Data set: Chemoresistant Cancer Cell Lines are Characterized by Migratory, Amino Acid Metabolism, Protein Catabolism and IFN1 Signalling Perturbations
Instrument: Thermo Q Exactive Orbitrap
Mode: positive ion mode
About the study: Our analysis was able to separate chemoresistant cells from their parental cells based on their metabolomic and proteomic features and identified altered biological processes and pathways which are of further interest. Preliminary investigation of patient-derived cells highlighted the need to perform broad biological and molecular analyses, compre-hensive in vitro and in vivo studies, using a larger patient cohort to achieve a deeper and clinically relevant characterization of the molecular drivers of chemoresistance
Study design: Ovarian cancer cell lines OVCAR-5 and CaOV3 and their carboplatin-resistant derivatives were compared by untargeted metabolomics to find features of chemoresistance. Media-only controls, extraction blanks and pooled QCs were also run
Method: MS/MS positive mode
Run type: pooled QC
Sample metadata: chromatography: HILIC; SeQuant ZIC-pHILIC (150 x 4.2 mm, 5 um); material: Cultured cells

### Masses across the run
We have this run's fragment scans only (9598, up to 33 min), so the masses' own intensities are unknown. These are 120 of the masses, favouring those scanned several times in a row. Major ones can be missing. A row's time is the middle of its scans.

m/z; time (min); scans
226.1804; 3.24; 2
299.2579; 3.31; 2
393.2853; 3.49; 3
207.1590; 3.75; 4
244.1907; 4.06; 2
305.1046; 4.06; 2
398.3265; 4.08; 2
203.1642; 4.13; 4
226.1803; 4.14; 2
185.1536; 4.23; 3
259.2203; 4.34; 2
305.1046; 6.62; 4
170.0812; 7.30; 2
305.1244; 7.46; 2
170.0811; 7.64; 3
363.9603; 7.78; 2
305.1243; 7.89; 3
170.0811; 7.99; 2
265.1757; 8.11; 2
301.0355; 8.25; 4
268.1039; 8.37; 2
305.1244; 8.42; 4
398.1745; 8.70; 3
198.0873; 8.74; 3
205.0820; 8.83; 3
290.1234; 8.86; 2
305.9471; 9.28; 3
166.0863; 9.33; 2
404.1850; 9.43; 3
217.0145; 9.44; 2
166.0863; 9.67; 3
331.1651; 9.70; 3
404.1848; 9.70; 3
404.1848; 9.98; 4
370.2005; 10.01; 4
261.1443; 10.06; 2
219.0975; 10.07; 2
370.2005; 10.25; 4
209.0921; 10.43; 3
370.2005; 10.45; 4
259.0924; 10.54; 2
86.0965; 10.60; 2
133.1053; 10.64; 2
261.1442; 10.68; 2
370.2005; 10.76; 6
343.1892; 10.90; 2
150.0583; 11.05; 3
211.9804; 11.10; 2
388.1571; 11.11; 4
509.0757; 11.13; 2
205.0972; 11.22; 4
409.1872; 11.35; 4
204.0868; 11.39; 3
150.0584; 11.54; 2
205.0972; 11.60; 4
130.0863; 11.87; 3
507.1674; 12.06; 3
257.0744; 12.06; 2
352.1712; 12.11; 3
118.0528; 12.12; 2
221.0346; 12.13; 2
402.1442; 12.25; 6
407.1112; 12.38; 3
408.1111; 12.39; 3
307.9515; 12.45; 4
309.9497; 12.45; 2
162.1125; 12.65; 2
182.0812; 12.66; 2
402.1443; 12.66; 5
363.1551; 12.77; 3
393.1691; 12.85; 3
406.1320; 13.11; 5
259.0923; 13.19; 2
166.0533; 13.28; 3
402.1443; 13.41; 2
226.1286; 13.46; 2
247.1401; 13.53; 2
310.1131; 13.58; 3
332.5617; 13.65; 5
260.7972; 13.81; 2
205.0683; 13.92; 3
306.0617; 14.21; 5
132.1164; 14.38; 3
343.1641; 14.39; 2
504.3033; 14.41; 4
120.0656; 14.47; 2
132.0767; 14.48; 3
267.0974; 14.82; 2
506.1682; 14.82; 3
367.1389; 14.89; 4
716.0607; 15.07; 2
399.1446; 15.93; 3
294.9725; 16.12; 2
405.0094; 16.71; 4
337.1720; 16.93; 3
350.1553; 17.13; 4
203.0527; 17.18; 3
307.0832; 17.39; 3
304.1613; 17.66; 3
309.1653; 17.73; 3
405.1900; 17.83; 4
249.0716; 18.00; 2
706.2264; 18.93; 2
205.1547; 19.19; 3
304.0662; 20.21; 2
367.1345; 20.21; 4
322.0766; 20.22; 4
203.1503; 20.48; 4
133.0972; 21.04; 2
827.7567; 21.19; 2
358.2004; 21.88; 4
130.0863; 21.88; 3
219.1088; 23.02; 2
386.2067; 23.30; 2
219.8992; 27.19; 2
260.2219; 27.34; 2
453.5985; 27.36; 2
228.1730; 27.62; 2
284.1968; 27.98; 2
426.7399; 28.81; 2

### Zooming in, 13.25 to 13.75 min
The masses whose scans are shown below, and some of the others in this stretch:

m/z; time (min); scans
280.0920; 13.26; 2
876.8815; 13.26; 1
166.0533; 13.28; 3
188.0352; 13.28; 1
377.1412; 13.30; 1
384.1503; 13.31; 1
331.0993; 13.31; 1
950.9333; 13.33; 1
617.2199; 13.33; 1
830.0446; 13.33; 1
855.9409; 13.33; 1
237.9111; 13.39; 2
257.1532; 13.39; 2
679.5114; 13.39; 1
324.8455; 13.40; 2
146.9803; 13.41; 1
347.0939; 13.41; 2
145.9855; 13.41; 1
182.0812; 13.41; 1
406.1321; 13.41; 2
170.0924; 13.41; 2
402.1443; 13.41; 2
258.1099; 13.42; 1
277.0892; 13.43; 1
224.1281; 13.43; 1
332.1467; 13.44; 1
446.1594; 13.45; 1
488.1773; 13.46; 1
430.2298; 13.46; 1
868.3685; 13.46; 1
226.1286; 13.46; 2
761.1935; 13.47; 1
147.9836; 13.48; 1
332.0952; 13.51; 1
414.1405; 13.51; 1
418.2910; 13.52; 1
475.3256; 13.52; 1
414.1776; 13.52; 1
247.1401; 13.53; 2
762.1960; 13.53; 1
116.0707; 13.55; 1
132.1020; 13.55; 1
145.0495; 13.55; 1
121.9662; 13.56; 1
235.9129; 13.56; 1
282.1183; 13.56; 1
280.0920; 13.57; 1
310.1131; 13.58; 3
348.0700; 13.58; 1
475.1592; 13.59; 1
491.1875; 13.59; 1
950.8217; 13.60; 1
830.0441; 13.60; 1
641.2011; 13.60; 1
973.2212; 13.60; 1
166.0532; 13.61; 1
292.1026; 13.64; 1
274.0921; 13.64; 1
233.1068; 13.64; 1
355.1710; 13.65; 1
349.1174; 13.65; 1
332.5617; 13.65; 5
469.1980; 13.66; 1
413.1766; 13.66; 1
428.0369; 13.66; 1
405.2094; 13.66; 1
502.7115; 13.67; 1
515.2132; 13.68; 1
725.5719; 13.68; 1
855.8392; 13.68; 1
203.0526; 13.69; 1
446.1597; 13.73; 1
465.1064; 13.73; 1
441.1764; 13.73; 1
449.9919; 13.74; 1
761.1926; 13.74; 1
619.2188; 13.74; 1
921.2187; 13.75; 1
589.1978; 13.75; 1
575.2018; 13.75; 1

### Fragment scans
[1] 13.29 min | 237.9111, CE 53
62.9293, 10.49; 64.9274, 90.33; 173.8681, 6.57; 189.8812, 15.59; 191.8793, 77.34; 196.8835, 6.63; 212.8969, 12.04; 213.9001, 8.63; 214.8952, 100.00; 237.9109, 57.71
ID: Reads as inorganic or metal-containing ion.

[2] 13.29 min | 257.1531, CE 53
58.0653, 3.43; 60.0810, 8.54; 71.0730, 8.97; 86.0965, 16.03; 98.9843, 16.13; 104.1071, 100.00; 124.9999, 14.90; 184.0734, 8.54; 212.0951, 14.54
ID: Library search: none. No confident formula. Mass differences fit C2H7N to 212.0951. Low-mass fragments fit 104.1071 C5H14NO+, 86.0965 C5H12N+, 60.0810 C3H10N+.

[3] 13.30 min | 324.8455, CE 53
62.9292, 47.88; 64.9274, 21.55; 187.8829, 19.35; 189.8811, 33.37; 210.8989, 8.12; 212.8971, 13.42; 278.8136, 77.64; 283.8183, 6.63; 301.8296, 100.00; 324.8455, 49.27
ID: Reads as inorganic or metal-containing ion.

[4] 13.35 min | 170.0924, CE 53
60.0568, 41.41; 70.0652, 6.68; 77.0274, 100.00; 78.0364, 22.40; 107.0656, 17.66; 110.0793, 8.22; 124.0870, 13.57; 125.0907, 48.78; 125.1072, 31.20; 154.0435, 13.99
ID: Ion formula C7H12N3O2+; adduct and structure open. A better scan would help confirm this.

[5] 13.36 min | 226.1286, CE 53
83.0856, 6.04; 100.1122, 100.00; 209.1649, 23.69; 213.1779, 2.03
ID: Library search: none. Candidate ion formulas, none certain: C8H20NO6+ 0.78. If C8H20NO6+: fragments: 100.1122 C6H14N+, 83.0856 C6H11+.

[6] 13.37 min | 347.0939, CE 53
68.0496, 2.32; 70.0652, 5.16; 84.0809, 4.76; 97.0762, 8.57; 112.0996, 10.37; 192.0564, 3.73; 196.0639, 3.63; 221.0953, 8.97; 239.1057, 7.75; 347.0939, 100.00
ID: Likely formula C10H22N2O7S2 ([M+H]+, ion C10H23N2O7S2+).
Ranked candidates for C10H22N2O7S2 [M+H]+:
- O=S(=O)(O)CCOCCN1CCN(CCS(=O)(=O)O)CC1 (in silico) 21%
- O=S(=O)(O)CCOS(=O)(=O)CCN1CCN(CCO)CC1 5%
- not listed 74%
Assigned peaks:
- 347.0939: C10H23N2O7S2+ (precursor)
- 239.1057: C8H19N2O4S+
- 221.0953: C8H17N2O3S+
- 196.0639: C6H14NO4S+
- 97.0762: C5H9N2+
- 84.0809: C5H10N+
- 70.0652: C4H8N+
- 68.0496: C4H6N+

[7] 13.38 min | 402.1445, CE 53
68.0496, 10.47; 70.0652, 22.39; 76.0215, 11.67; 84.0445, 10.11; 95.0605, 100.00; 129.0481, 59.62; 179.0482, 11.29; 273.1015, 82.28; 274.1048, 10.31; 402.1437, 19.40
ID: Likely formula C15H23N5O6S ([M+H]+, ion C15H24N5O6S+).
Ranked candidates for C15H23N5O6S [M+H]+:
- Cc1[nH]cnc1CSCC(NC(=O)CCC(N)C(=O)O)C(=O)NCC(=O)O (in silico) 11%
- not listed 89%
Assigned peaks:
- 402.1437: C15H24N5O6S+ (precursor)
- 273.1015: C10H17N4O3S+
- 179.0482: C5H11N2O3S+
- 129.0481: C5H9N2S+
- 95.0605: C5H7N2+
- 84.0445: C4H6NO+
- 76.0215: C2H6NS+
- 70.0652: C4H8N+
- 68.0496: C4H6N+

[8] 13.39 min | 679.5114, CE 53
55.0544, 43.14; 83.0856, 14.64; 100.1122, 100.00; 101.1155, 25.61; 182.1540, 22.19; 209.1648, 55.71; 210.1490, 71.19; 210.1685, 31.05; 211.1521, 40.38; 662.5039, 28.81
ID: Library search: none. No confident formula. Low-mass fragments fit 100.1122 C6H14N+, 83.0856 C6H11+, 55.0544 C4H7+.

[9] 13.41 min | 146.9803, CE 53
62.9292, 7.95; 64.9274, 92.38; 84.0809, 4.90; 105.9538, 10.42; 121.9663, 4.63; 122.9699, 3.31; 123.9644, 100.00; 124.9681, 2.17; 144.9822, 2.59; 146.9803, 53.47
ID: Reads as inorganic or metal-containing ion.

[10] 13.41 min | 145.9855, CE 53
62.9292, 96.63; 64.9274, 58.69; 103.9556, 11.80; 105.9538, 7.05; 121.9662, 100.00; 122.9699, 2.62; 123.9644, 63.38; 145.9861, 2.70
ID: Reads as inorganic or metal-containing ion.

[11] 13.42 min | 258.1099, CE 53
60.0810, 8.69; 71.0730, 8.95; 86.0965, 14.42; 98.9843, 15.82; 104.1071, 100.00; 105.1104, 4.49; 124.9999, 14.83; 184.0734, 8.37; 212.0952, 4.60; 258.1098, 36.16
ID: Glycero-3-phosphocholine, C8H20NO6P, [M+H]+, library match (level 2). SMILES C[N+](C)(C)CCOP(=O)([O-])OCC(O)CO.
Assigned peaks:
- 258.1098: C8H21NO6P+ (precursor)
- 184.0734: C5H15NO4P+ (C3H6O2 lost)
- 124.9999: C2H6O4P+
- 104.1071: C5H14NO+
- 98.9843: H4O4P+
- 86.0965: C5H12N+
- 60.0810: C3H10N+

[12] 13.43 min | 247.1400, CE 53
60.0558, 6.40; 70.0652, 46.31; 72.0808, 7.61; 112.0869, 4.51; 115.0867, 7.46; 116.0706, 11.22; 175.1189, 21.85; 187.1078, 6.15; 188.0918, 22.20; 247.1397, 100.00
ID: Level 3: related to the [M+H]+ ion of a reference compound, CCC(=O)NC(CCCN=C(N)N)C(=O)O, with +O (+15.9949 Da). That gives C9H18N4O4 ([M+H]+). Most simply an extra oxygen (hydroxylated or oxidized form), position undetermined. Treat the relationship as a lead only.
Assigned peaks:
- 247.1397: C9H19N4O4+ (precursor)
- 188.0918: C8H14NO4+ (CH5N3 lost)
- 187.1078: C8H15N2O3+ (CH4N2O lost)
- 175.1189: C6H15N4O2+ (C3H4O2 lost)
- 116.0706: C5H10NO2+
- 115.0867: C5H11N2O+
- 112.0869: C5H10N3+
- 72.0808: C4H10N+
- 70.0652: C4H8N+

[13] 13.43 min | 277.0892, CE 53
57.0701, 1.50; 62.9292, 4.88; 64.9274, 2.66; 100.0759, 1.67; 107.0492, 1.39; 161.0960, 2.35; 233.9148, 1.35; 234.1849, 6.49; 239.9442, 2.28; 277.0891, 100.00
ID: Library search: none. No confident formula. Low-mass fragments fit 107.0492 C7H7O+, 100.0759 C5H10NO+, 57.0701 C4H9+.

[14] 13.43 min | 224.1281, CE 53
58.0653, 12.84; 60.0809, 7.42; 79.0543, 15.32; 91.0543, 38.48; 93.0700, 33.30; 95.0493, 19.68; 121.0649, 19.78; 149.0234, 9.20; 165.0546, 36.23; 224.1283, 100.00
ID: Ion formula C12H18NO3+; adduct and structure open.
Ranked candidates for C12H18NO3 [M]+:
- tyrosine betaine, C[N+](C)(C)C(Cc1ccc(O)cc1)C(=O)O 10%
- C[N+](C)(C)CC(OC(=O)O)c1ccccc1 (in silico) 5%
- not listed 85%
Assigned peaks:
- 224.1283: C12H18NO3+ (precursor)
- 165.0546: C9H9O3+ (C3H9N lost)
- 121.0649: C8H9O+
- 95.0493: C6H7O+
- 93.0700: C7H9+
- 91.0543: C7H7+
- 79.0543: C6H7+
- 60.0809: C3H10N+
- 58.0653: C3H8N+

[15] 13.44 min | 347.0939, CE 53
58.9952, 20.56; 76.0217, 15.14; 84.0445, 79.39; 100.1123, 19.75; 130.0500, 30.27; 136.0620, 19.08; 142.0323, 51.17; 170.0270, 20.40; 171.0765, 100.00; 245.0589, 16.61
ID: Likely formula C10H22N2O7S2 ([M+H]+, ion C10H23N2O7S2+). A better scan would help confirm this.
Ranked candidates for C10H22N2O7S2 [M+H]+:
- O=S(=O)(O)CCOCCN1CCN(CCS(=O)(=O)O)CC1 (in silico) 19%
- O=S(=O)(O)CCOS(=O)(=O)CCN1CCN(CCO)CC1 5%
- not listed 76%
Assigned peaks:
- 245.0589: C9H13N2O4S+
- 171.0765: C7H11N2O3+
- 170.0270: C7H8NO2S+
- 142.0323: C6H8NOS+
- 130.0500: C5H8NO3+
- 100.1123: C6H14N+
- 84.0445: C4H6NO+
- 76.0217: C2H6NS+
- 58.9952: C2H3S+

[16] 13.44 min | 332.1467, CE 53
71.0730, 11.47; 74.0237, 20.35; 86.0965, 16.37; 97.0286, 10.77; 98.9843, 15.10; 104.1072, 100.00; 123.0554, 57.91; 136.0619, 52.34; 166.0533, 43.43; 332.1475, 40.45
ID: Ion formula probably C11H27NO8P+. The spectrum may be mixed.
Ranked candidates for C11H27NO8P [M]+:
- C[N+](C)(C)CCOP(=O)(OCC(O)CO)OCC(O)CO 40%
- C[N+](C)(C)CCOP(=O)(O)OC(CO)COCC(O)CO 13%
- not listed 47%
Assigned peaks:
- 332.1475: C11H27NO8P+ (precursor)
- 104.1072: C5H14NO+
- 98.9843: H4O4P+
- 97.0286: C5H5O2+
- 86.0965: C5H12N+
- 74.0237: C2H4NO2+

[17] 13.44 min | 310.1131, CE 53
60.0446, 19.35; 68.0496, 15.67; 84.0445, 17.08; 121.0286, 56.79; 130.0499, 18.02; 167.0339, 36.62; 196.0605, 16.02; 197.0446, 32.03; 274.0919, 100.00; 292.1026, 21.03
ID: Neutral formula C11H19NO9 ([M+H]+); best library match N-acetylneuraminate, SMILES CC(=O)NC1C(O)CC(O)(C(=O)O)OC1C(O)C(O)CO. The spectrum does not separate it from Aceneuramic acid (CC(=O)NC(C(O)CC(=O)C(=O)O)C(O)C(O)C(O)CO).
Assigned peaks:
- 292.1026: C11H18NO8+ (H2O lost)
- 274.0919: C11H16NO7+ (2 H2O lost)
- 197.0446: C9H9O5+
- 196.0605: C9H10NO4+
- 167.0339: C8H7O4+
- 130.0499: C5H8NO3+
- 121.0286: C7H5O2+
- 84.0445: C4H6NO+
- 68.0496: C4H6N+
- 60.0446: C2H6NO+

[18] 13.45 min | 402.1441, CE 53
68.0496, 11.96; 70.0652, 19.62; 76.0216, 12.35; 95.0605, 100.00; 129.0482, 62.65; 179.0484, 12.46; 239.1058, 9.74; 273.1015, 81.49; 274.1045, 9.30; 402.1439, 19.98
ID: Likely formula C15H23N5O6S ([M+H]+, ion C15H24N5O6S+). Class: Carboxylic acids and derivatives.
Ranked candidates for C15H23N5O6S [M+H]+:
- Cc1[nH]cnc1CSCC(NC(=O)CCC(N)C(=O)O)C(=O)NCC(=O)O (in silico) 11%
- not listed 89%
Assigned peaks:
- 402.1439: C15H24N5O6S+ (precursor)
- 273.1015: C10H17N4O3S+
- 239.1058: C8H19N2O4S+
- 129.0482: C5H9N2S+
- 95.0605: C5H7N2+
- 76.0216: C2H6NS+
- 70.0652: C4H8N+
- 68.0496: C4H6N+

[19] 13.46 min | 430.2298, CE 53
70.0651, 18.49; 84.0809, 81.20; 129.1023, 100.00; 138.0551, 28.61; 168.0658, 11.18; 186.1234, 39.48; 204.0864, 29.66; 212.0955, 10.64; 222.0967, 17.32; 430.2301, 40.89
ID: Ion formula probably C18H32N5O7+.
Assigned peaks:
- 430.2301: C18H32N5O7+ (precursor)
- 222.0967: C8H16NO6+
- 212.0955: C13H12N2O+•
- 204.0864: C8H14NO5+
- 186.1234: C8H16N3O2+
- 168.0658: C8H10NO3+
- 138.0551: C7H8NO2+
- 129.1023: C6H13N2O+
- 84.0809: C5H10N+
- 70.0651: C4H8N+

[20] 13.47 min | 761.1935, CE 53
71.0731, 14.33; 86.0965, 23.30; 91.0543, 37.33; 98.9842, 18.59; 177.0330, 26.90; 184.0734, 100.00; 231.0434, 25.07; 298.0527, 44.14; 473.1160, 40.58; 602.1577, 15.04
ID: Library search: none. No confident formula. Low-mass fragments fit 91.0543 C7H7+, 86.0965 C5H12N+.

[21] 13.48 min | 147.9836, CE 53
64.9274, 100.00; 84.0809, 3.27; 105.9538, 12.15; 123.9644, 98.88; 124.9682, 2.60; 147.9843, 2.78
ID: Reads as inorganic or metal-containing ion.

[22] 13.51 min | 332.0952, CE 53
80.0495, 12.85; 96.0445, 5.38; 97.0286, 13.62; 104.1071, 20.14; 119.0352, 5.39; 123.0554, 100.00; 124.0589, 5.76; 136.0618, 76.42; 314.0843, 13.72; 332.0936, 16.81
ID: Appears at about the same time as scan 17, and together they fit one molecule, C11H19NO9, as [M+H]+ there and [M+Na]+ here. The ion is then C11H19NNaO9+.

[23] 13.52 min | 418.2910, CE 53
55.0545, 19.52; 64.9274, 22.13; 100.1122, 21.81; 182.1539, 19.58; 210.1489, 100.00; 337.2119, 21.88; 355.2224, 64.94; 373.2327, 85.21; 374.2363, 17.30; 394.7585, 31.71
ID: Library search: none. Candidate ion formulas, none certain: C20H40N3O6+ 0.71. The first would be C20H39N3O6 as [M+H]+. If C20H40N3O6+: assigned product ions: 373.2327 C18H33N2O6+, 355.2224 C18H31N2O5+, 337.2119 C18H29N2O4+, 210.1489 C12H20NO2+, 182.1539 C11H20NO+, 100.1122 C6H14N+, 55.0545 C4H7+. Mass differences fit C2H7N to 373.2327.

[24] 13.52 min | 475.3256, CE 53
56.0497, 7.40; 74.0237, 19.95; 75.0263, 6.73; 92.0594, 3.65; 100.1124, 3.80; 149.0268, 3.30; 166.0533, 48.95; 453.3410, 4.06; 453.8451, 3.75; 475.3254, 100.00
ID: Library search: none. No confident formula. Low-mass fragments fit 100.1124 C6H14N+, 74.0237 C2H4NO2+, 56.0497 C3H6N+.

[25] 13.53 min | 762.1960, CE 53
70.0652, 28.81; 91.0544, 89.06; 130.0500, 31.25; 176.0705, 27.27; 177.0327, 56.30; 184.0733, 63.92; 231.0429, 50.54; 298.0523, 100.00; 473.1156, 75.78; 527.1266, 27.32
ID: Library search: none. No confident formula. Low-mass fragments fit 130.0500 C5H8NO3+, 91.0544 C7H7+, 70.0652 C4H8N+.

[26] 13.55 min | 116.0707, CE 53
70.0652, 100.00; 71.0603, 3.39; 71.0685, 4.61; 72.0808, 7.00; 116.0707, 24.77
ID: Tentatively Proline, O=C(O)C1CCCN1 (C5H9NO2, [M+H]+). Class: Carboxylic acids and derivatives.
Ranked candidates for C5H9NO2 [M+H]+:
- Proline, O=C(O)C1CCCN1 64%
- not listed 36%
Assigned peaks:
- 116.0707: C5H10NO2+ (precursor)
- 72.0808: C4H10N+ (CO2 lost)
- 70.0652: C4H8N+ (CH2O2 lost)

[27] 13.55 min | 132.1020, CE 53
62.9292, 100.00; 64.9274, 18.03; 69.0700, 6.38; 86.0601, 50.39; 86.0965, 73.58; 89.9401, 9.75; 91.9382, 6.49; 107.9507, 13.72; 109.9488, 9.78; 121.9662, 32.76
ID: Likely formula C6H13NO2 ([M+H]+, ion C6H14NO2+). Some main peaks are unassigned, so the spectrum may be mixed.

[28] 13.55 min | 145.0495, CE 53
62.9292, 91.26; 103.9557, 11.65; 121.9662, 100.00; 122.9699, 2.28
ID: Ion formula probably C6H9O4+. Some main peaks are unassigned, so the spectrum may be mixed. The spectrum may be mixed.

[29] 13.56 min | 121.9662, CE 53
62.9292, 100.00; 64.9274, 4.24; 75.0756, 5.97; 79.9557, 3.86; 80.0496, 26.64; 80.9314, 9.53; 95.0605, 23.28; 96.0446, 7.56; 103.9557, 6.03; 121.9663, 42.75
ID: Reads as inorganic or metal-containing ion.

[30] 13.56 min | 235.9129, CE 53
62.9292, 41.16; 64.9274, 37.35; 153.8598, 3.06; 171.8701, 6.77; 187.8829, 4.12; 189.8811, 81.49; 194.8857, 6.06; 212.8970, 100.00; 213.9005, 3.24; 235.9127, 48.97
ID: Reads as inorganic or metal-containing ion.

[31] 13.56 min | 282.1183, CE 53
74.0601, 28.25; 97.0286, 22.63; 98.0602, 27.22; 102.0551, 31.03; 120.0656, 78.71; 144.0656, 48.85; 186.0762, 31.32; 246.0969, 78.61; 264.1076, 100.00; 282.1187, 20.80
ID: Likely formula C10H19NO8 ([M+H]+, ion C10H20NO8+).
Ranked candidates for C10H19NO8 [M+H]+:
- CC(O)C(NCC1(O)OCC(O)C(O)C1O)C(=O)O 9%
- CC(O)C(NCC(=O)C(O)C(O)C(O)CO)C(=O)O 6%
- CC(O)C(NC(C=O)C(O)C(O)C(O)CO)C(=O)O (in silico) 6%
- N-(1-Deoxy-1-fructosyl)threonine, CC(O)C(NCC1(O)OC(CO)C(O)C1O)C(=O)O 4%
- not listed 75%
Assigned peaks:
- 282.1187: C10H20NO8+ (precursor)
- 264.1076: C10H18NO7+ (H2O lost)
- 246.0969: C10H16NO6+ (2 H2O lost)
- 186.0762: C8H12NO4+
- 144.0656: C6H10NO3+
- 120.0656: C4H10NO3+
- 102.0551: C4H8NO2+
- 98.0602: C5H8NO+
- 97.0286: C5H5O2+
- 74.0601: C3H8NO+

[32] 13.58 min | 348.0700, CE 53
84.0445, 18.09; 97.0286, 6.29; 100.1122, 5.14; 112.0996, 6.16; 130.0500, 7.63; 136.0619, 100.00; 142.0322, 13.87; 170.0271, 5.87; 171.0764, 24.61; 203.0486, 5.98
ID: Elutes with scan 17, and together they fit one molecule, C11H19NO9, as [M+H]+ there and [M+K]+ here. Going by this scan only: Ion formula probably C10H15N5O7P+.
Ranked candidates for C10H14N5O7P [M+H]+:
- 2'-Adenylic acid, Nc1ncnc2c1ncn2C1OC(CO)C(O)C1OP(=O)(O)O 27%
- Alpha-adenosine monophosphate, Nc1ncnc2ncn(C3OC(COP(=O)(O)O)C(O)C3O)c12 9%
- adenosine 5'-monophosphate, Nc1ncnc2c1ncn2C1OC(COP(=O)(O)O)C(O)C1O 7%
- 3'-AMP, Nc1ncnc2c1ncn2C1OC(CO)C(OP(=O)(O)O)C1O 4%
- N=c1ncn(C2OC(COP(=O)(O)O)C(O)C2O)c2nc[nH]c12 3%
- not listed 50%
Assigned peaks:
- 171.0764: C7H11N2O3+
- 136.0619: C5H6N5+
- 130.0500: C5H8NO3+
- 97.0286: C5H5O2+
- 84.0445: C4H6NO+

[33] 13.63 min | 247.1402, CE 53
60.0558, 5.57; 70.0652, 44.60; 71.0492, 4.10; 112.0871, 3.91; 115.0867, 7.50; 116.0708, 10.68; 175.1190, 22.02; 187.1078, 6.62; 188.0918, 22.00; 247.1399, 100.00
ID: Level 3: related to the [M+H]+ ion of a known compound, CCC(=O)NC(CCCN=C(N)N)C(=O)O, with +O (+15.9949 Da). Likely C9H18N4O4, observed as [M+H]+. Most simply an extra oxygen (hydroxylated or oxidized form), position undetermined. The formula is firmer than the structure.
Assigned peaks:
- 247.1399: C9H19N4O4+ (precursor)
- 188.0918: C8H14NO4+ (CH5N3 lost)
- 187.1078: C8H15N2O3+ (CH4N2O lost)
- 175.1190: C6H15N4O2+ (C3H4O2 lost)
- 116.0708: C5H10NO2+
- 115.0867: C5H11N2O+
- 112.0871: C5H10N3+
- 71.0492: C4H7O+
- 70.0652: C4H8N+

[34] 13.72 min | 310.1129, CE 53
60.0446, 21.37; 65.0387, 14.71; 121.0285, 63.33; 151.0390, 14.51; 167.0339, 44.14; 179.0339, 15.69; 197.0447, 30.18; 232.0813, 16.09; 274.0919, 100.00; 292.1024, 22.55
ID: Ion formula C11H20NO9+; adduct and structure open.
Assigned peaks:
- 292.1024: C11H18NO8+ (H2O lost)
- 274.0919: C11H16NO7+ (2 H2O lost)
- 232.0813: C9H14NO6+ (C2H6O3 lost)
- 197.0447: C9H9O5+
- 179.0339: C9H7O4+
- 167.0339: C8H7O4+
- 151.0390: C8H7O3+
- 121.0285: C7H5O2+
- 65.0387: C5H5+
- 60.0446: C2H6NO+

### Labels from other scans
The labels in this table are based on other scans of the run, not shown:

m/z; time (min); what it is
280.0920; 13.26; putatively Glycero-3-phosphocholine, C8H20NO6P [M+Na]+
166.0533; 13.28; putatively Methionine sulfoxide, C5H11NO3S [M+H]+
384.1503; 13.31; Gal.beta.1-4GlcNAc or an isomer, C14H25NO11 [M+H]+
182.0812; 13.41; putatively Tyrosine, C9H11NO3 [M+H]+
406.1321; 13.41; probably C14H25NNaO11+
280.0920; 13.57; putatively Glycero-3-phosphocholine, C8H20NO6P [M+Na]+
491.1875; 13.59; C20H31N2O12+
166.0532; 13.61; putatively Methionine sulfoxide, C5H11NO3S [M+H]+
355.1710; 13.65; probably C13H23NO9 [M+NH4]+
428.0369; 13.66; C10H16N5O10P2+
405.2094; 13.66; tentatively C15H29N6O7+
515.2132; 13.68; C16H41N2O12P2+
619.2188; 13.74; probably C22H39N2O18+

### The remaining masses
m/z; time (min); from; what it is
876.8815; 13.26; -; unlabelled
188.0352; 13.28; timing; probably [M+Na]+ of the molecule that gives 166.0533 (putatively Methionine sulfoxide)
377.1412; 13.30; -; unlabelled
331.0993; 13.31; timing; probably [2M+H]+ of the molecule that gives 166.0533 (putatively Methionine sulfoxide)
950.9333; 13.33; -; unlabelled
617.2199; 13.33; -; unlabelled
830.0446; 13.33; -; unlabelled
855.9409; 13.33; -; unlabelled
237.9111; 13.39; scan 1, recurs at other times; probably an inorganic or metal-containing ion (perhaps background, or a peak's tail)
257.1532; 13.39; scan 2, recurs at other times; unlabelled (perhaps background, or a peak's tail)
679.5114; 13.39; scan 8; unlabelled
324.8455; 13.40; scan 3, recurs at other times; probably an inorganic or metal-containing ion (perhaps background, or a peak's tail)
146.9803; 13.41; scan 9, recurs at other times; probably an inorganic or metal-containing ion (perhaps background, or a peak's tail)
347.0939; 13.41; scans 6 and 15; probably C10H22N2O7S2 [M+H]+
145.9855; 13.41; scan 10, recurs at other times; probably an inorganic or metal-containing ion (perhaps background, or a peak's tail)
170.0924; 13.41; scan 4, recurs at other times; probably C7H12N3O2+ (perhaps background, or a peak's tail)
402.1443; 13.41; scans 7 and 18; probably C15H23N5O6S [M+H]+
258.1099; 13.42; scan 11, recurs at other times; putatively Glycero-3-phosphocholine, C8H20NO6P [M+H]+ (perhaps background, or a peak's tail)
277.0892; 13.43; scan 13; unlabelled
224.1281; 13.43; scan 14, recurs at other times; C12H18NO3+ (perhaps background, or a peak's tail)
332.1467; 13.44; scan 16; tentatively C11H27NO8P+ (the spectrum may be mixed)
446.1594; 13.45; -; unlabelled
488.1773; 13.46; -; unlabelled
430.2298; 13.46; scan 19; tentatively C18H32N5O7+
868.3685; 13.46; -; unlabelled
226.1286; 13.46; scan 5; unlabelled
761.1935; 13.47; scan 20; unlabelled
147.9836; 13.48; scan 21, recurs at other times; probably an inorganic or metal-containing ion (perhaps background, or a peak's tail)
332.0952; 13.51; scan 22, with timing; probably [M+Na]+ of the molecule that gives 310.1131 (putatively N-acetylneuraminate or an isomer)
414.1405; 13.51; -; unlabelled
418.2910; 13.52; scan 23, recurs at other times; unlabelled (perhaps background, or a peak's tail)
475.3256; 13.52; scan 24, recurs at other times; unlabelled (perhaps background, or a peak's tail)
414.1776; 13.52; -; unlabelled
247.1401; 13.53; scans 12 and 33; probably C9H18N4O4 [M+H]+
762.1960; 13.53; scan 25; unlabelled
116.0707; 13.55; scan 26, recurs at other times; tentatively Proline, C5H9NO2 [M+H]+ (perhaps background, or a peak's tail)
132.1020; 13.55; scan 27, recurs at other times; probably C6H13NO2 [M+H]+ (the spectrum may be mixed) (perhaps background, or a peak's tail)
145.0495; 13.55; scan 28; tentatively C6H9O4+ (the spectrum may be mixed)
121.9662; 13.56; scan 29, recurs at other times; probably an inorganic or metal-containing ion (perhaps background, or a peak's tail)
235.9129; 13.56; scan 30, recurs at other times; probably an inorganic or metal-containing ion (perhaps background, or a peak's tail)
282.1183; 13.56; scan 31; probably C10H19NO8 [M+H]+
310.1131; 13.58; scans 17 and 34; putatively N-acetylneuraminate or an isomer, C11H19NO9 [M+H]+
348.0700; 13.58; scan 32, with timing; tentatively C10H15N5O7P+, though it may just be [M+K]+ of the molecule that gives 310.1131 (putatively N-acetylneuraminate or an isomer)
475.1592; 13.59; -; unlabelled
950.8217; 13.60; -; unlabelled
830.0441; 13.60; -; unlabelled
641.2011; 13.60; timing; probably [2M+Na]+ of the molecule that gives 310.1131 (putatively N-acetylneuraminate or an isomer)
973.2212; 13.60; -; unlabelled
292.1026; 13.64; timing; probably [M+H-H2O]+ of the molecule that gives 310.1131 (putatively N-acetylneuraminate or an isomer)
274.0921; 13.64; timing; probably [M+H-2H2O]+ of the molecule that gives 310.1131 (putatively N-acetylneuraminate or an isomer)
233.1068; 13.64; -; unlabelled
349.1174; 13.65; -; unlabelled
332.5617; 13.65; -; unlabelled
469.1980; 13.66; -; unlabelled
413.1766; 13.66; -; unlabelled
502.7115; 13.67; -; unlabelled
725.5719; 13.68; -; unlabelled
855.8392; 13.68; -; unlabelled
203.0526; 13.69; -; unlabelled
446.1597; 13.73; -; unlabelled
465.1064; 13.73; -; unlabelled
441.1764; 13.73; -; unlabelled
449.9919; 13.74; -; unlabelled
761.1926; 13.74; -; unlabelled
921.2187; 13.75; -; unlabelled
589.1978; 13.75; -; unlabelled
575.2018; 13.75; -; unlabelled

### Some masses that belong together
- At 13.28 min, 3 masses probably come from one molecule, putatively Methionine sulfoxide (C5H11NO3S): 166.0533 [M+H]+, 188.0352 [M+Na]+ and 331.0993 [2M+H]+.
- At 13.58 min, 5 masses probably come from one molecule, putatively N-acetylneuraminate or an isomer (C11H19NO9): 310.1131 [M+H]+, 332.0952 [M+Na]+, 292.1026 [M+H-H2O]+, 274.0921 [M+H-2H2O]+ and 641.2011 [2M+Na]+.